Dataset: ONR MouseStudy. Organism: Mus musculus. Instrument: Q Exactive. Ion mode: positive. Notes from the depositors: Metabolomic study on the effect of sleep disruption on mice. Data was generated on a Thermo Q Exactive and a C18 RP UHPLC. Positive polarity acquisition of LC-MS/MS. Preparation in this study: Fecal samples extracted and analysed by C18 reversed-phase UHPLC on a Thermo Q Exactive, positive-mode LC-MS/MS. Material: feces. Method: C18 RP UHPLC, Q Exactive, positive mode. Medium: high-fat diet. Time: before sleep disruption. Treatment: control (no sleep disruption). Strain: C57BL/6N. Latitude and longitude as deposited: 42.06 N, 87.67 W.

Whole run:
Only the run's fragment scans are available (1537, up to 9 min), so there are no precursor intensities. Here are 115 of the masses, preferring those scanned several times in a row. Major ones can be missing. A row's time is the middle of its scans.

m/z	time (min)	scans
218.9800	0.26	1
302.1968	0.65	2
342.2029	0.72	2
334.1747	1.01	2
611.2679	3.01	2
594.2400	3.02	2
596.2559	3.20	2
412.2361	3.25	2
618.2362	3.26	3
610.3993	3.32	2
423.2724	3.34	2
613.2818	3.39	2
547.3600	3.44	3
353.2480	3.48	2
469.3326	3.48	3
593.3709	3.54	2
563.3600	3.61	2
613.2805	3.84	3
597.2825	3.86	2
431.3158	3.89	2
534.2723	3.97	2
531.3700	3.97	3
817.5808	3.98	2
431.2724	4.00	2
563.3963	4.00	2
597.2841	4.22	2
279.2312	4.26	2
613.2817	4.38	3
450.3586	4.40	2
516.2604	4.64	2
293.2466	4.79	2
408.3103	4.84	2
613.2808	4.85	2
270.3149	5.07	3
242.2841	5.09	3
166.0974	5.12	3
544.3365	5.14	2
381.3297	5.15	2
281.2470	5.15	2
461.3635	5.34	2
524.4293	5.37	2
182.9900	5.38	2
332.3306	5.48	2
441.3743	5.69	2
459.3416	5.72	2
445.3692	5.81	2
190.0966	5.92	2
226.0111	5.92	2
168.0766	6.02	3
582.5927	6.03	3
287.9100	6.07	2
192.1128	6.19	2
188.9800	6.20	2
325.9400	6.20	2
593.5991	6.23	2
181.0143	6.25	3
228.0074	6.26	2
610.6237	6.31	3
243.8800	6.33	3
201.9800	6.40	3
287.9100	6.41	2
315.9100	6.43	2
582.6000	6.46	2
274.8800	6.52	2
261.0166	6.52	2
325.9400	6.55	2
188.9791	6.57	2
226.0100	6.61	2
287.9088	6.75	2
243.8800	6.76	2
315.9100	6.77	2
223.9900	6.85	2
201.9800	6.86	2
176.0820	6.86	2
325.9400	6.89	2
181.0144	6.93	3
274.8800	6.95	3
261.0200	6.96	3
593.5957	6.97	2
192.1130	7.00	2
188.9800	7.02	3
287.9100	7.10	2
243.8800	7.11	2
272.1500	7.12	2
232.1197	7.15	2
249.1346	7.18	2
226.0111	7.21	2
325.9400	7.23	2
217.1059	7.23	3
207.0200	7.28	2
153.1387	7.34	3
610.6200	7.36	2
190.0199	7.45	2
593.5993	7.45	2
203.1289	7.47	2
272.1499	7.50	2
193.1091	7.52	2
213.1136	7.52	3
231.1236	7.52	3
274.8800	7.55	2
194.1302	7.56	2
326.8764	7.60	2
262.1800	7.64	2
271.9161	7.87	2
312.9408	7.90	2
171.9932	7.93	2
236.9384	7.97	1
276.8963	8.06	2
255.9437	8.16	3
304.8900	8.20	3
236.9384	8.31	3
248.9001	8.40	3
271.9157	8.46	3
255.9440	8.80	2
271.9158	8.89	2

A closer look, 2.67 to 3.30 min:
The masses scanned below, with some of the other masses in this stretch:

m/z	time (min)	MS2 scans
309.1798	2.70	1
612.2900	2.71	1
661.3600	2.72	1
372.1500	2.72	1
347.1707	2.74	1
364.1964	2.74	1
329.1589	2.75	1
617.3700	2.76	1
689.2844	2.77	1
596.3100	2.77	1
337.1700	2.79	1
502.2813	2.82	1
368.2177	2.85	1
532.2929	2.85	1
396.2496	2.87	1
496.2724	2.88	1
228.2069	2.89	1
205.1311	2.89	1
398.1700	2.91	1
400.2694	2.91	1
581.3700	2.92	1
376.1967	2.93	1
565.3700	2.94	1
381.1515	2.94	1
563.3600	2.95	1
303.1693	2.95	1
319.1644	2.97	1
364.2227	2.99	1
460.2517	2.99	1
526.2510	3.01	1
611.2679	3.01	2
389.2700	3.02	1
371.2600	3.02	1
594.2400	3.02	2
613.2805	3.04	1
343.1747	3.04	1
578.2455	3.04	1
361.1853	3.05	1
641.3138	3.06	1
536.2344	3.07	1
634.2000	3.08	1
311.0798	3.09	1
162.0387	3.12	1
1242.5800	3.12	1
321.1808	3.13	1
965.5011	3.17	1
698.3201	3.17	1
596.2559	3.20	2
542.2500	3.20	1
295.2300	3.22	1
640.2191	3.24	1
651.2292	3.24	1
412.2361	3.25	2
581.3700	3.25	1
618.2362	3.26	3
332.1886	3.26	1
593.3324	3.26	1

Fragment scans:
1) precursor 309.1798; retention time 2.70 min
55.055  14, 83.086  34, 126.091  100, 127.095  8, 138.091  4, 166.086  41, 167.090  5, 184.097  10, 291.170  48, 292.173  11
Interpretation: Formula only (level 4): C16H24N2O4, [M+H]+.
Peak formulas, by exact mass: 291.170 C16H23N2O3+ (loss of H2O); 184.097 C9H14NO3+; 166.086 C9H12NO2+; 138.091 C8H12NO+; 126.091 C7H12NO+; 83.086 C6H11+; 55.055 C4H7+

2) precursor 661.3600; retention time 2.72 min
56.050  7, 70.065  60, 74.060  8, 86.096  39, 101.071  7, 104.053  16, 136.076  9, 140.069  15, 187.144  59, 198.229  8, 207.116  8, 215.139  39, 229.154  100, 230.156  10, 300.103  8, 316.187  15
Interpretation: Fragments with one fitting formula: 136.076 C8H10NO+, 101.071 C4H9N2O+, 86.096 C5H12N+, 74.060 C3H8NO+, 70.065 C4H8N+, 56.050 C3H6N+. Often a marker: 86.096 (leucine or isoleucine immonium), 70.065 (proline immonium); isomers are possible. No confident formula. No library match.

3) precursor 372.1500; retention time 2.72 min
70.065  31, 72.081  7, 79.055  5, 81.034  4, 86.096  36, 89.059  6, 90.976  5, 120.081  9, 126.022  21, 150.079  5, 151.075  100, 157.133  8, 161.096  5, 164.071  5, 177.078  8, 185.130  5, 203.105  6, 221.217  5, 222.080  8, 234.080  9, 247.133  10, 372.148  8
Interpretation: C17H26NO6S+; most likely C17H25NO6S as [M+H]+. No structure assigned.
Peak formulas, by exact mass: 372.148 C17H26NO6S+ precursor; 247.133 C15H19O3+; 234.080 C9H16NO4S+; 222.080 C8H16NO4S+; 203.105 C13H15O2+; 164.071 C9H10NO2+; 161.096 C11H13O+; 151.075 C9H11O2+; 126.022 C2H8NO3S+; 120.081 C8H10N+; 89.059 C4H9O2+; 86.096 C5H12N+; 79.055 C6H7+; 72.081 C4H10N+; 70.065 C4H8N+
Ranked candidates for C17H25NO6S [M+H]+: Cc1c(O)cc2c(c1C)OC(C)(CCC(=O)NCCS(=O)(=O)O)CC2 (in silico): 0.17; something else: 0.83

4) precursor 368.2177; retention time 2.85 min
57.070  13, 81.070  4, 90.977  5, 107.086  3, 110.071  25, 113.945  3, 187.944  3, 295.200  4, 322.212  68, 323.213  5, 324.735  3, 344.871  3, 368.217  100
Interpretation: C18H30N3O5+; most likely C18H29N3O5 as [M+H]+. No structure assigned. Class: Carboxylic acids and derivatives.
Peak formulas, by exact mass: 368.217 C18H30N3O5+ precursor; 322.212 C17H28N3O3+ (loss of CH2O2); 295.200 C16H27N2O3+ (loss of C2H3NO2); 110.071 C5H8N3+; 107.086 C8H11+; 81.070 C6H9+; 57.070 C4H9+
Ranked candidates for C18H29N3O5 [M+H]+: O=C(O)CCCCCCCCCCC(=O)NC(Cc1cnc[nH]1)C(=O)O (in silico): 0.14; CC(C)C(O)CC1CCC(C(C)C(=O)NC(Cc2cnc[nH]2)C(=O)O)O1 (in silico): 0.03; something else: 0.83

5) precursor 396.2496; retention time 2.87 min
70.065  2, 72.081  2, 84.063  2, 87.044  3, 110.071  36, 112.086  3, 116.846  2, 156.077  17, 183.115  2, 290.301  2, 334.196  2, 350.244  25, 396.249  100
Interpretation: C20H34N3O5+; most likely C20H33N3O5 as [M+H]+. No structure assigned. Class: Carboxylic acids and derivatives.
Peak formulas, by exact mass: 396.249 C20H34N3O5+ precursor; 350.244 C19H32N3O3+ (loss of CH2O2); 156.077 C6H10N3O2+; 112.086 C5H10N3+; 110.071 C5H8N3+; 87.044 C4H7O2+; 72.081 C4H10N+; 70.065 C4H8N+
Ranked candidates for C20H33N3O5 [M+H]+: O=C(O)CCCCCCCCCCCCC(=O)NC(Cc1cnc[nH]1)C(=O)O (in silico): 0.20; something else: 0.80

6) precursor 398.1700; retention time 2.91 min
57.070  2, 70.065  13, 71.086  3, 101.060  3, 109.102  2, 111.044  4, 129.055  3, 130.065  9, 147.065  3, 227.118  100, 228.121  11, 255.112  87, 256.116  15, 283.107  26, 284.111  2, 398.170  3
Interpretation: C21H24N3O5+; most likely C21H23N3O5 as [M+H]+. No structure assigned.
Peak formulas, by exact mass: 398.170 C21H24N3O5+ precursor; 283.107 C16H15N2O3+; 255.112 C15H15N2O2+; 227.118 C14H15N2O+; 130.065 C9H8N+; 70.065 C4H8N+

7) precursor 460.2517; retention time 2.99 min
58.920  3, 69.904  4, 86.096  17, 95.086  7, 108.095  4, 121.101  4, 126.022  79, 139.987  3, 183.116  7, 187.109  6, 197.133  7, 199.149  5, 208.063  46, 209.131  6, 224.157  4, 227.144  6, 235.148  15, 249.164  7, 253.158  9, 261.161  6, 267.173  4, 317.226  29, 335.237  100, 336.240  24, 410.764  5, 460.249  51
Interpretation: Tentative composition C26H38NO4S+.
Peak formulas, by exact mass: 460.249 C26H38NO4S+ precursor; 335.237 C24H31O+; 317.226 C24H29+; 253.158 C18H21O+; 249.164 C19H21+; 235.148 C18H19+; 227.144 C16H19O+; 209.131 C16H17+; 208.063 C7H14NO4S+; 199.149 C15H19+; 197.133 C15H17+; 183.116 C14H15+; 126.022 C2H8NO3S+; 95.086 C7H11+; 86.096 C5H12N+
Ranked candidates for C26H41NO6S [M+H-2H2O]+: CC(CCC(=O)NCCS(=O)(=O)O)C1CCC2C3C(=O)CC4CC(O)CCC4(C)C3C=CC12C (in silico): 0.12; something else: 0.88

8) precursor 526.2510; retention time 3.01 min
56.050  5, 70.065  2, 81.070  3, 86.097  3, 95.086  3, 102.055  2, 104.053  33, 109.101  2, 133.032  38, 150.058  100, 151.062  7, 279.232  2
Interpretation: Tentative composition C26H37N3NaO7+. This ion alone may not settle the call. Some main peaks are unassigned, so the spectrum may be mixed.

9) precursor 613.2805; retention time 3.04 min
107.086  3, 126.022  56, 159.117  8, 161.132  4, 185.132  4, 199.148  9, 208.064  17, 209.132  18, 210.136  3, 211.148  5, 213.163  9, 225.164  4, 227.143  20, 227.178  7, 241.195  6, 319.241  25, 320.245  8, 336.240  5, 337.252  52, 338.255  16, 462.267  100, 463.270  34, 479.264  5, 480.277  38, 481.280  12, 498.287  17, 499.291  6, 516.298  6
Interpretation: Tentatively 3-Sulfocholyltaurine, CC(CCC(=O)NCCS(=O)(=O)O)C1CCC2C3C(O)CC4CC(OS(=O)(=O)O)CCC4(C)C3CC(O)C12C or a related isomer (C26H45NO10S2, [M+NH4]+).
Peak formulas, by exact mass: 516.298 C26H46NO7S+ (loss of H3NO3S); 479.264 C23H43O8S+; 241.195 C18H25+; 227.178 C17H23+; 227.143 C16H19O+; 213.163 C16H21+; 211.148 C16H19+; 208.064 C7H14NO4S+; 199.148 C15H19+; 185.132 C14H17+; 159.117 C12H15+; 126.022 C2H8NO3S+
Ranked candidates for C26H45NO10S2 [M+NH4]+: 3-Sulfocholyltaurine, CC(CCC(=O)NCCS(=O)(=O)O)C1CCC2C3C(O)CC4CC(OS(=O)(=O)O)CCC4(C)C3CC(O)C12C: 0.28; CC(CCC(=O)NCCS(=O)(=O)O)C1CCC2C3C(OS(=O)(=O)O)CC4CC(O)CCC4(C)C3CC(O)C12C: 0.14; CC(CCC(=O)NCCS(=O)(=O)O)C1CCC2C3C(O)CC4CC(O)CCC4(C)C3CC(OS(=O)(=O)O)C12C (in silico): 0.03; something else: 0.55

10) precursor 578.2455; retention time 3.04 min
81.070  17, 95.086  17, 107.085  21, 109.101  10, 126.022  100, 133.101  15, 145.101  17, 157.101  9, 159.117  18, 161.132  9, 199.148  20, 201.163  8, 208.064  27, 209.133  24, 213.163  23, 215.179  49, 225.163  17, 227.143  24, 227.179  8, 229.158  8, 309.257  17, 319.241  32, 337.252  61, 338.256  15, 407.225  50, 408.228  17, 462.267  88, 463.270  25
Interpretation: Elutes with scan 9, and together they fit one molecule, C26H45NO10S2, as [M+NH4]+ there and [M+H-H2O]+ here. Tentatively 3-Sulfocholyltaurine, CC(CCC(=O)NCCS(=O)(=O)O)C1CCC2C3C(O)CC4CC(OS(=O)(=O)O)CCC4(C)C3CC(O)C12C or a related isomer (C26H45NO10S2, [M+H-H2O]+). Class: Steroids and steroid derivatives.
Peak formulas, by exact mass: 407.225 C23H35O4S+; 337.252 C24H33O+; 319.241 C24H31+; 309.257 C23H33+; 229.158 C16H21O+; 227.179 C17H23+; 227.143 C16H19O+; 225.163 C17H21+; 215.179 C16H23+; 213.163 C16H21+; 209.133 C16H17+; 208.064 C7H14NO4S+; 201.163 C15H21+; 199.148 C15H19+; 161.132 C12H17+; 159.117 C12H15+; 157.101 C12H13+; 145.101 C11H13+; 133.101 C10H13+; 126.022 C2H8NO3S+; 109.101 C8H13+; 107.085 C8H11+; 95.086 C7H11+; 81.070 C6H9+
Ranked candidates: 3-Sulfocholyltaurine, CC(CCC(=O)NCCS(=O)(=O)O)C1CCC2C3C(O)CC4CC(OS(=O)(=O)O)CCC4(C)C3CC(O)C12C as [M+H-H2O]+: 0.20; CC(CCC(=O)NCCS(=O)(=O)O)C1CCC2C3C(OS(=O)(=O)O)CC4CC(O)CCC4(C)C3CC(O)C12C as [M+H-H2O]+: 0.07; CC(CCC(=O)NCCS(=O)(=O)O)C1CCC2C3C(O)C=C4CC(OS(=O)(=O)O)CCC4(C)C3CCC12C as [M+H]+: 0.06; something else: 0.67

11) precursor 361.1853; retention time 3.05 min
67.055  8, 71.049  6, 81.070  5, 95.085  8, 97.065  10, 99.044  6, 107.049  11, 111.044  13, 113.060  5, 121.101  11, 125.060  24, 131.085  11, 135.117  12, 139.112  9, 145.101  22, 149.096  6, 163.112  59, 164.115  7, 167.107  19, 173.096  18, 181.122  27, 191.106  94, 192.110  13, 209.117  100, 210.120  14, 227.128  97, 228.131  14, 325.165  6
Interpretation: C17H29O8+; most likely C17H28O8 as [M+H]+. No structure assigned.
Peak formulas, by exact mass: 325.165 C17H25O6+ (loss of 2 H2O); 227.128 C12H19O4+; 209.117 C12H17O3+; 191.106 C12H15O2+; 181.122 C11H17O2+; 173.096 C12H13O+; 167.107 C10H15O2+; 163.112 C11H15O+; 149.096 C10H13O+; 145.101 C11H13+; 139.112 C9H15O+; 135.117 C10H15+; 131.085 C10H11+; 125.060 C7H9O2+; 121.101 C9H13+; 113.060 C6H9O2+; 111.044 C6H7O2+; 107.049 C7H7O+; 99.044 C5H7O2+; 97.065 C6H9O+; 95.085 C7H11+; 81.070 C6H9+; 71.049 C4H7O+; 67.055 C5H7+

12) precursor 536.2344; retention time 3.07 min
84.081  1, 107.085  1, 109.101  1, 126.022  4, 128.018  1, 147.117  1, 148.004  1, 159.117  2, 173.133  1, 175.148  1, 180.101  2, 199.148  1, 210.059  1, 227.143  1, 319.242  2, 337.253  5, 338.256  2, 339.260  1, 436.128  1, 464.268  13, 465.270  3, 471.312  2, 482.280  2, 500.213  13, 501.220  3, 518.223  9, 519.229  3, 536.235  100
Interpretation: Precursor loses H2O to 518.223, 2 H2O to 500.213. Ranked ion formulas (unconfirmed): C28H39KN3O3S+ 0.74. The first would be C28H39N3O3S as [M+K]+. If C28H39KN3O3S+: fragment formulas: 518.223 C28H37KN3O2S+, 500.213 C28H35KN3OS+, 464.268 C26H39KN3O2+, 227.143 C16H19O+, 210.059 C10H12NO2S+, 199.148 C15H19+, 180.101 C10H14NO2+, 175.148 C13H19+, 173.133 C13H17+, 159.117 C12H15+, 147.117 C11H15+, 126.022 C2H8NO3S+, 109.101 C8H13+, 107.085 C8H11+, 84.081 C5H10N+. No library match.

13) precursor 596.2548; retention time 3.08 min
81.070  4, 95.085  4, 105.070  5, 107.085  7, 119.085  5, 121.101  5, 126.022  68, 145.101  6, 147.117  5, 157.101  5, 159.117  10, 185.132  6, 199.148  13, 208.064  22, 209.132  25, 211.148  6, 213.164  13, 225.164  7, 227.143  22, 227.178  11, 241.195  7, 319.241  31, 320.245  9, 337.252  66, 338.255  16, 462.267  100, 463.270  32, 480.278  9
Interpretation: Tentatively 3-Sulfocholyltaurine, CC(CCC(=O)NCCS(=O)(=O)O)C1CCC2C3C(O)CC4CC(OS(=O)(=O)O)CCC4(C)C3CC(O)C12C or a related isomer (C26H45NO10S2, [M+H]+). Class: Steroids and steroid derivatives.
Peak formulas, by exact mass: 480.278 C22H42NO10+; 337.252 C24H33O+; 319.241 C24H31+; 241.195 C18H25+; 227.178 C17H23+; 227.143 C16H19O+; 225.164 C17H21+; 213.164 C16H21+; 211.148 C16H19+; 209.132 C16H17+; 208.064 C7H14NO4S+; 199.148 C15H19+; 185.132 C14H17+; 159.117 C12H15+; 157.101 C12H13+; 147.117 C11H15+; 145.101 C11H13+; 126.022 C2H8NO3S+; 121.101 C9H13+; 119.085 C9H11+; 107.085 C8H11+; 105.070 C8H9+; 95.085 C7H11+; 81.070 C6H9+
Ranked candidates for C26H45NO10S2 [M+H]+: 3-Sulfocholyltaurine, CC(CCC(=O)NCCS(=O)(=O)O)C1CCC2C3C(O)CC4CC(OS(=O)(=O)O)CCC4(C)C3CC(O)C12C: 0.40; CC(CCC(=O)NCCS(=O)(=O)O)C1CCC2C3C(OS(=O)(=O)O)CC4CC(O)CCC4(C)C3CC(O)C12C: 0.13; CC(CCC(=O)NCCS(=O)(=O)O)C1CCC2C3C(OS(=O)(=O)O)C(O)C4CC(O)CCC4(C)C3CCC12C: 0.06; something else: 0.41

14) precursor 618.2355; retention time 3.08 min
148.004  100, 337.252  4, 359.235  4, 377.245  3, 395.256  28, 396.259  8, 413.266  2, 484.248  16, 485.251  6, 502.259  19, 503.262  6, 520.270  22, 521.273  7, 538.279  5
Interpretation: Elutes with scan 13, and the two masses fit one molecule, C26H45NO10S2, as [M+H]+ there and [M+Na]+ here. Tentatively 3-Sulfocholyltaurine, CC(CCC(=O)NCCS(=O)(=O)O)C1CCC2C3C(O)CC4CC(OS(=O)(=O)O)CCC4(C)C3CC(O)C12C or a related isomer (C26H45NO10S2, [M+Na]+).
Peak formulas, by exact mass: 538.279 C26H45NNaO7S+ (loss of SO3); 520.270 C26H43NNaO6S+ (loss of H2O4S)
Ranked candidates for C26H45NO10S2 [M+Na]+: 3-Sulfocholyltaurine, CC(CCC(=O)NCCS(=O)(=O)O)C1CCC2C3C(O)CC4CC(OS(=O)(=O)O)CCC4(C)C3CC(O)C12C: 0.14; CC(CCC(=O)NCCS(=O)(=O)O)C1CCC2C3C(OS(=O)(=O)O)CC4CC(O)CCC4(C)C3CC(O)C12C: 0.09; CC(CCC(=O)NCCS(=O)(=O)O)C1CCC2C3C(OS(=O)(=O)O)C(O)C4CC(O)CCC4(C)C3CCC12C: 0.07; something else: 0.70

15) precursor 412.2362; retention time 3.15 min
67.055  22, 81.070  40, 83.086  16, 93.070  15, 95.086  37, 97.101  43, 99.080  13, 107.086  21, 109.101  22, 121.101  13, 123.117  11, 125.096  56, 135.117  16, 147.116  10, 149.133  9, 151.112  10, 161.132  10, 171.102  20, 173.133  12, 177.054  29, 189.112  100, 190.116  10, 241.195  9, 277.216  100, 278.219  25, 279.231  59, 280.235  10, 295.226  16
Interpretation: Tentative composition C18H38NO7S+.
Peak formulas, by exact mass: 189.112 C9H17O4+; 177.054 C10H9O3+; 173.133 C13H17+; 171.102 C9H15O3+; 161.132 C12H17+; 151.112 C10H15O+; 149.133 C11H17+; 147.116 C11H15+; 135.117 C10H15+; 125.096 C8H13O+; 123.117 C9H15+; 121.101 C9H13+; 109.101 C8H13+; 107.086 C8H11+; 99.080 C6H11O+; 97.101 C7H13+; 95.086 C7H11+; 93.070 C7H9+; 83.086 C6H11+; 81.070 C6H9+; 67.055 C5H7+

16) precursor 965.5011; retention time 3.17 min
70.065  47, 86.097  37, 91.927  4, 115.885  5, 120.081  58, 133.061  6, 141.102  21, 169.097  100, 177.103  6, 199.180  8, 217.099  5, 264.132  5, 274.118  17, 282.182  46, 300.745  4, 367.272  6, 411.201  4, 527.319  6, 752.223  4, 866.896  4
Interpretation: Fragments with one fitting formula: 120.081 C8H10N+, 86.097 C5H12N+, 70.065 C4H8N+. Often a marker: 120.081 (phenylalanine immonium), 86.097 (leucine or isoleucine immonium), 70.065 (proline immonium); isomers are possible. No confident formula. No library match.

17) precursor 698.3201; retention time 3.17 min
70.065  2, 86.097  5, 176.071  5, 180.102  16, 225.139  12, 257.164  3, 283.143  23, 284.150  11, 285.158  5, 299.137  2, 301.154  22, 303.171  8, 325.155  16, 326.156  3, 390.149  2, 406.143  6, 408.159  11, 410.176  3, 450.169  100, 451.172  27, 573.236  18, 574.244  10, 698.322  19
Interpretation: C35H48N5O8S+; most likely C35H47N5O8S as [M+H]+. No structure assigned. Class: Tetrapyrroles and derivatives.
Peak formulas, by exact mass: 698.322 C35H48N5O8S+ precursor; 573.236 C28H37N4O7S+; 450.169 C21H28N3O6S+; 408.159 C19H26N3O5S+; 406.143 C19H24N3O5S+; 303.171 C17H23N2O3+; 285.158 C9H25N4O4S+; 180.102 C10H14NO2+; 176.071 C10H10NO2+; 86.097 C5H12N+

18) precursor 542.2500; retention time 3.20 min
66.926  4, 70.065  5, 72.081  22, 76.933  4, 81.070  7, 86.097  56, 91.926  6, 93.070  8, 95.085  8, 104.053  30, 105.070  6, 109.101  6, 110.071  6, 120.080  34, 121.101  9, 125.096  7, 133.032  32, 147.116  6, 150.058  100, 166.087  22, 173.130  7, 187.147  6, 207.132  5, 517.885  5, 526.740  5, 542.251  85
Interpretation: Fragments with one fitting formula: 147.116 C11H15+, 121.101 C9H13+, 120.080 C8H10N+, 110.071 C5H8N3+, 109.101 C8H13+, 105.070 C8H9+, 95.085 C7H11+, 93.070 C7H9+, 86.097 C5H12N+, 81.070 C6H9+, 72.081 C4H10N+. Often a marker: 120.080 (phenylalanine immonium), 86.097 (leucine or isoleucine immonium); isomers are possible. No confident formula. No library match.

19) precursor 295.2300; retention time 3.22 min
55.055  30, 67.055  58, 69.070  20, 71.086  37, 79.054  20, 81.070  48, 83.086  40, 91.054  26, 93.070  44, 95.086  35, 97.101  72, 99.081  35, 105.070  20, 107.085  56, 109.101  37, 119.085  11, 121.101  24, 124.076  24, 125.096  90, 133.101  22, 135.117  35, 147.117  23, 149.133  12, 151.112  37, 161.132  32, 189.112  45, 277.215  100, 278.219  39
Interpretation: Fragments with one fitting formula: 95.086 C7H11+, 93.070 C7H9+, 91.054 C7H7+, 83.086 C6H11+, 81.070 C6H9+, 79.054 C6H7+, 71.086 C5H11+, 69.070 C5H9+, 67.055 C5H7+, 55.055 C4H7+. Often a marker: 91.054 (benzyl or tropylium); isomers are possible. No confident formula. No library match.

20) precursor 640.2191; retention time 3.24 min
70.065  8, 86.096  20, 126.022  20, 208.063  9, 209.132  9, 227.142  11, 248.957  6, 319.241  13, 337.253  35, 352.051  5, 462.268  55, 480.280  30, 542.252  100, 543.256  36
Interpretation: Elutes with scan 13, and the two masses fit one molecule, C26H45NO10S2, as [M+H]+ there and [M+2Na-H]+ here. From this scan alone: Fragments with one fitting formula: 86.096 C5H12N+, 70.065 C4H8N+. Often a marker: 86.096 (leucine or isoleucine immonium); isomers are possible. No confident formula. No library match.

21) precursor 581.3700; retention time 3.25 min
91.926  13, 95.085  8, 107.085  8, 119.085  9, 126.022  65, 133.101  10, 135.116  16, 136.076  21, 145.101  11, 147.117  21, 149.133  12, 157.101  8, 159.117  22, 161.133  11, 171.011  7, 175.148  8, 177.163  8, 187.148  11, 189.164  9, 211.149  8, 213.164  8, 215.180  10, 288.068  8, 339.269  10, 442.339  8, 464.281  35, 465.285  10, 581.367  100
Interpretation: Fragments with one fitting formula: 161.133 C12H17+, 159.117 C12H15+, 157.101 C12H13+, 149.133 C11H17+, 147.117 C11H15+, 145.101 C11H13+, 135.116 C10H15+, 133.101 C10H13+, 119.085 C9H11+, 107.085 C8H11+, 95.085 C7H11+. No confident formula. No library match.

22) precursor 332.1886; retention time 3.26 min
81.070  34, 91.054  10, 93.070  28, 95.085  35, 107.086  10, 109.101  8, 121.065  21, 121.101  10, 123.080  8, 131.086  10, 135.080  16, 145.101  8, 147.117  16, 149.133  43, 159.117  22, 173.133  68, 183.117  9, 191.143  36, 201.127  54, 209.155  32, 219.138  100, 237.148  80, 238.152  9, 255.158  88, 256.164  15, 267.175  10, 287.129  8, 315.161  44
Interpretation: Ion formula C16H30NO4S+; adduct and structure open.
Peak formulas, by exact mass: 315.161 C16H27O4S+ (loss of NH3); 255.158 C14H23O4+ (loss of C2H7NS); 237.148 C14H21O3+; 219.138 C14H19O2+; 209.155 C13H21O2+; 201.127 C14H17O+; 191.143 C13H19O+; 183.117 C14H15+; 173.133 C13H17+; 159.117 C12H15+; 149.133 C11H17+; 147.117 C11H15+; 145.101 C11H13+; 135.080 C9H11O+; 131.086 C10H11+; 123.080 C8H11O+; 121.101 C9H13+; 121.065 C8H9O+; 109.101 C8H13+; 107.086 C8H11+; 95.085 C7H11+; 93.070 C7H9+; 91.054 C7H7+; 81.070 C6H9+

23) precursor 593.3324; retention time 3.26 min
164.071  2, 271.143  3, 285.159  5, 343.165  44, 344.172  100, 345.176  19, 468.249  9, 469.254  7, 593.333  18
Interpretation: C33H45N4O6+; most likely C33H44N4O6 as [M+H]+. No structure assigned.
Peak formulas, by exact mass: 593.333 C33H45N4O6+ precursor; 468.249 C26H34N3O5+; 344.172 C19H24N2O4+•; 343.165 C19H23N2O4+; 285.159 C17H21N2O2+
Ranked candidates for C33H44N4O6 [M+H]+: CCC1=C(C)C(Cc2[nH]c(C=C3N=C(CC4NC(=O)C(C)C4CC)C(C)=C3CCC(=O)O)c(CCC(=O)O)c2C)NC1=O (in silico): 0.16; something else: 0.84

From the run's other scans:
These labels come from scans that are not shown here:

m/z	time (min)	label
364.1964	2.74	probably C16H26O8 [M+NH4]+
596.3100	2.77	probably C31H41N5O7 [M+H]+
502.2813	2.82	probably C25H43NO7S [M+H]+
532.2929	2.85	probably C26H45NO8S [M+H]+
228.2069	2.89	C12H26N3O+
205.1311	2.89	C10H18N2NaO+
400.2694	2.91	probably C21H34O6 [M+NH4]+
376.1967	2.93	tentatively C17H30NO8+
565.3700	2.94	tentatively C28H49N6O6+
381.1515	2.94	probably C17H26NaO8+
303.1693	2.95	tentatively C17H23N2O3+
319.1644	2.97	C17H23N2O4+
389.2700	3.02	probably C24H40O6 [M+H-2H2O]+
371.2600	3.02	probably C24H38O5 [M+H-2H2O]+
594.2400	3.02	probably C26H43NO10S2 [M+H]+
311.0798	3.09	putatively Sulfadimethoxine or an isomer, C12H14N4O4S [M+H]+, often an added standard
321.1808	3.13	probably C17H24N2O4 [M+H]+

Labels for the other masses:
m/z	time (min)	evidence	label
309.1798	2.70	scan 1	probably C16H24N2O4 [M+H]+
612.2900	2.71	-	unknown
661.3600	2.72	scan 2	unknown
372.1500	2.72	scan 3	probably C17H25NO6S [M+H]+
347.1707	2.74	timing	probably [M+H]+ of the molecule that gives 364.1964 (C16H26O8)
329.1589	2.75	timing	probably [M+H-H2O]+ of the molecule that gives 364.1964 (C16H26O8)
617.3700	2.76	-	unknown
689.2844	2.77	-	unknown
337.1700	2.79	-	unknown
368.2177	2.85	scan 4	probably C18H29N3O5 [M+H]+
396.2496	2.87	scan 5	probably C20H33N3O5 [M+H]+
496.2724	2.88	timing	probably [M+H-2H2O]+ of the molecule that gives 532.2929 (C26H45NO8S)
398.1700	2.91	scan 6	probably C21H23N3O5 [M+H]+
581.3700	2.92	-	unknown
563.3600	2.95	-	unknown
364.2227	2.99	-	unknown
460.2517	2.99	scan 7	tentatively C26H38NO4S+
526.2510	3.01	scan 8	tentatively C26H37N3NaO7+ (the spectrum may be mixed)
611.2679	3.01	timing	probably [M+NH4]+ of the molecule that gives 594.2400 (C26H43NO10S2)
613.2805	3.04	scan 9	tentatively 3-Sulfocholyltaurine or an isomer, C26H45NO10S2 [M+NH4]+
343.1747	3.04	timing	probably [M+H-H2O]+ of the molecule that gives 361.1853 (C17H28O8)
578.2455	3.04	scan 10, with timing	probably [M+H-H2O]+ of the molecule that gives 613.2805 (tentatively 3-Sulfocholyltaurine or an isomer)
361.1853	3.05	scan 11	probably C17H28O8 [M+H]+
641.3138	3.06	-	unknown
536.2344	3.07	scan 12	unknown
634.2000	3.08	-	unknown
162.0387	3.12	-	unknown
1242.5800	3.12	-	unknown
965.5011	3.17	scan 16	unknown
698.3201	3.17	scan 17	probably C35H47N5O8S [M+H]+
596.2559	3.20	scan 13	tentatively 3-Sulfocholyltaurine or an isomer, C26H45NO10S2 [M+H]+
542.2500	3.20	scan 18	unknown
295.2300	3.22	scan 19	unknown
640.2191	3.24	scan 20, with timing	probably [M+2Na-H]+ of the molecule that gives 596.2559 (tentatively 3-Sulfocholyltaurine or an isomer)
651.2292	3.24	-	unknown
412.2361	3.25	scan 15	tentatively C18H38NO7S+
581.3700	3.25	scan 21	unknown
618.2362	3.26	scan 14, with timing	probably [M+Na]+ of the molecule that gives 596.2559 (tentatively 3-Sulfocholyltaurine or an isomer)
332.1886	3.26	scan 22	C16H30NO4S+
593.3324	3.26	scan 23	probably C33H44N4O6 [M+H]+

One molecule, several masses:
- At 2.74 min, 3 masses probably come from one molecule, C16H26O8: 364.1964 [M+NH4]+, 347.1707 [M+H]+ and 329.1589 [M+H-H2O]+.
- At 2.85 min, 2 masses probably come from one molecule, C26H45NO8S: 532.2929 [M+H]+ and 496.2724 [M+H-2H2O]+.
- At 3.02 min, 2 masses probably come from one molecule, C26H43NO10S2: 594.2400 [M+H]+ and 611.2679 [M+NH4]+.
- At 3.04 min, 2 masses probably come from one molecule, tentatively 3-Sulfocholyltaurine or an isomer (C26H45NO10S2): 613.2805 [M+NH4]+ and 578.2455 [M+H-H2O]+.
- At 3.05 min, 2 masses probably come from one molecule, C17H28O8: 361.1853 [M+H]+ and 343.1747 [M+H-H2O]+.
- At 3.20 min, 3 masses probably come from one molecule, tentatively 3-Sulfocholyltaurine or an isomer (C26H45NO10S2): 596.2559 [M+H]+, 618.2362 [M+Na]+ and 640.2191 [M+2Na-H]+.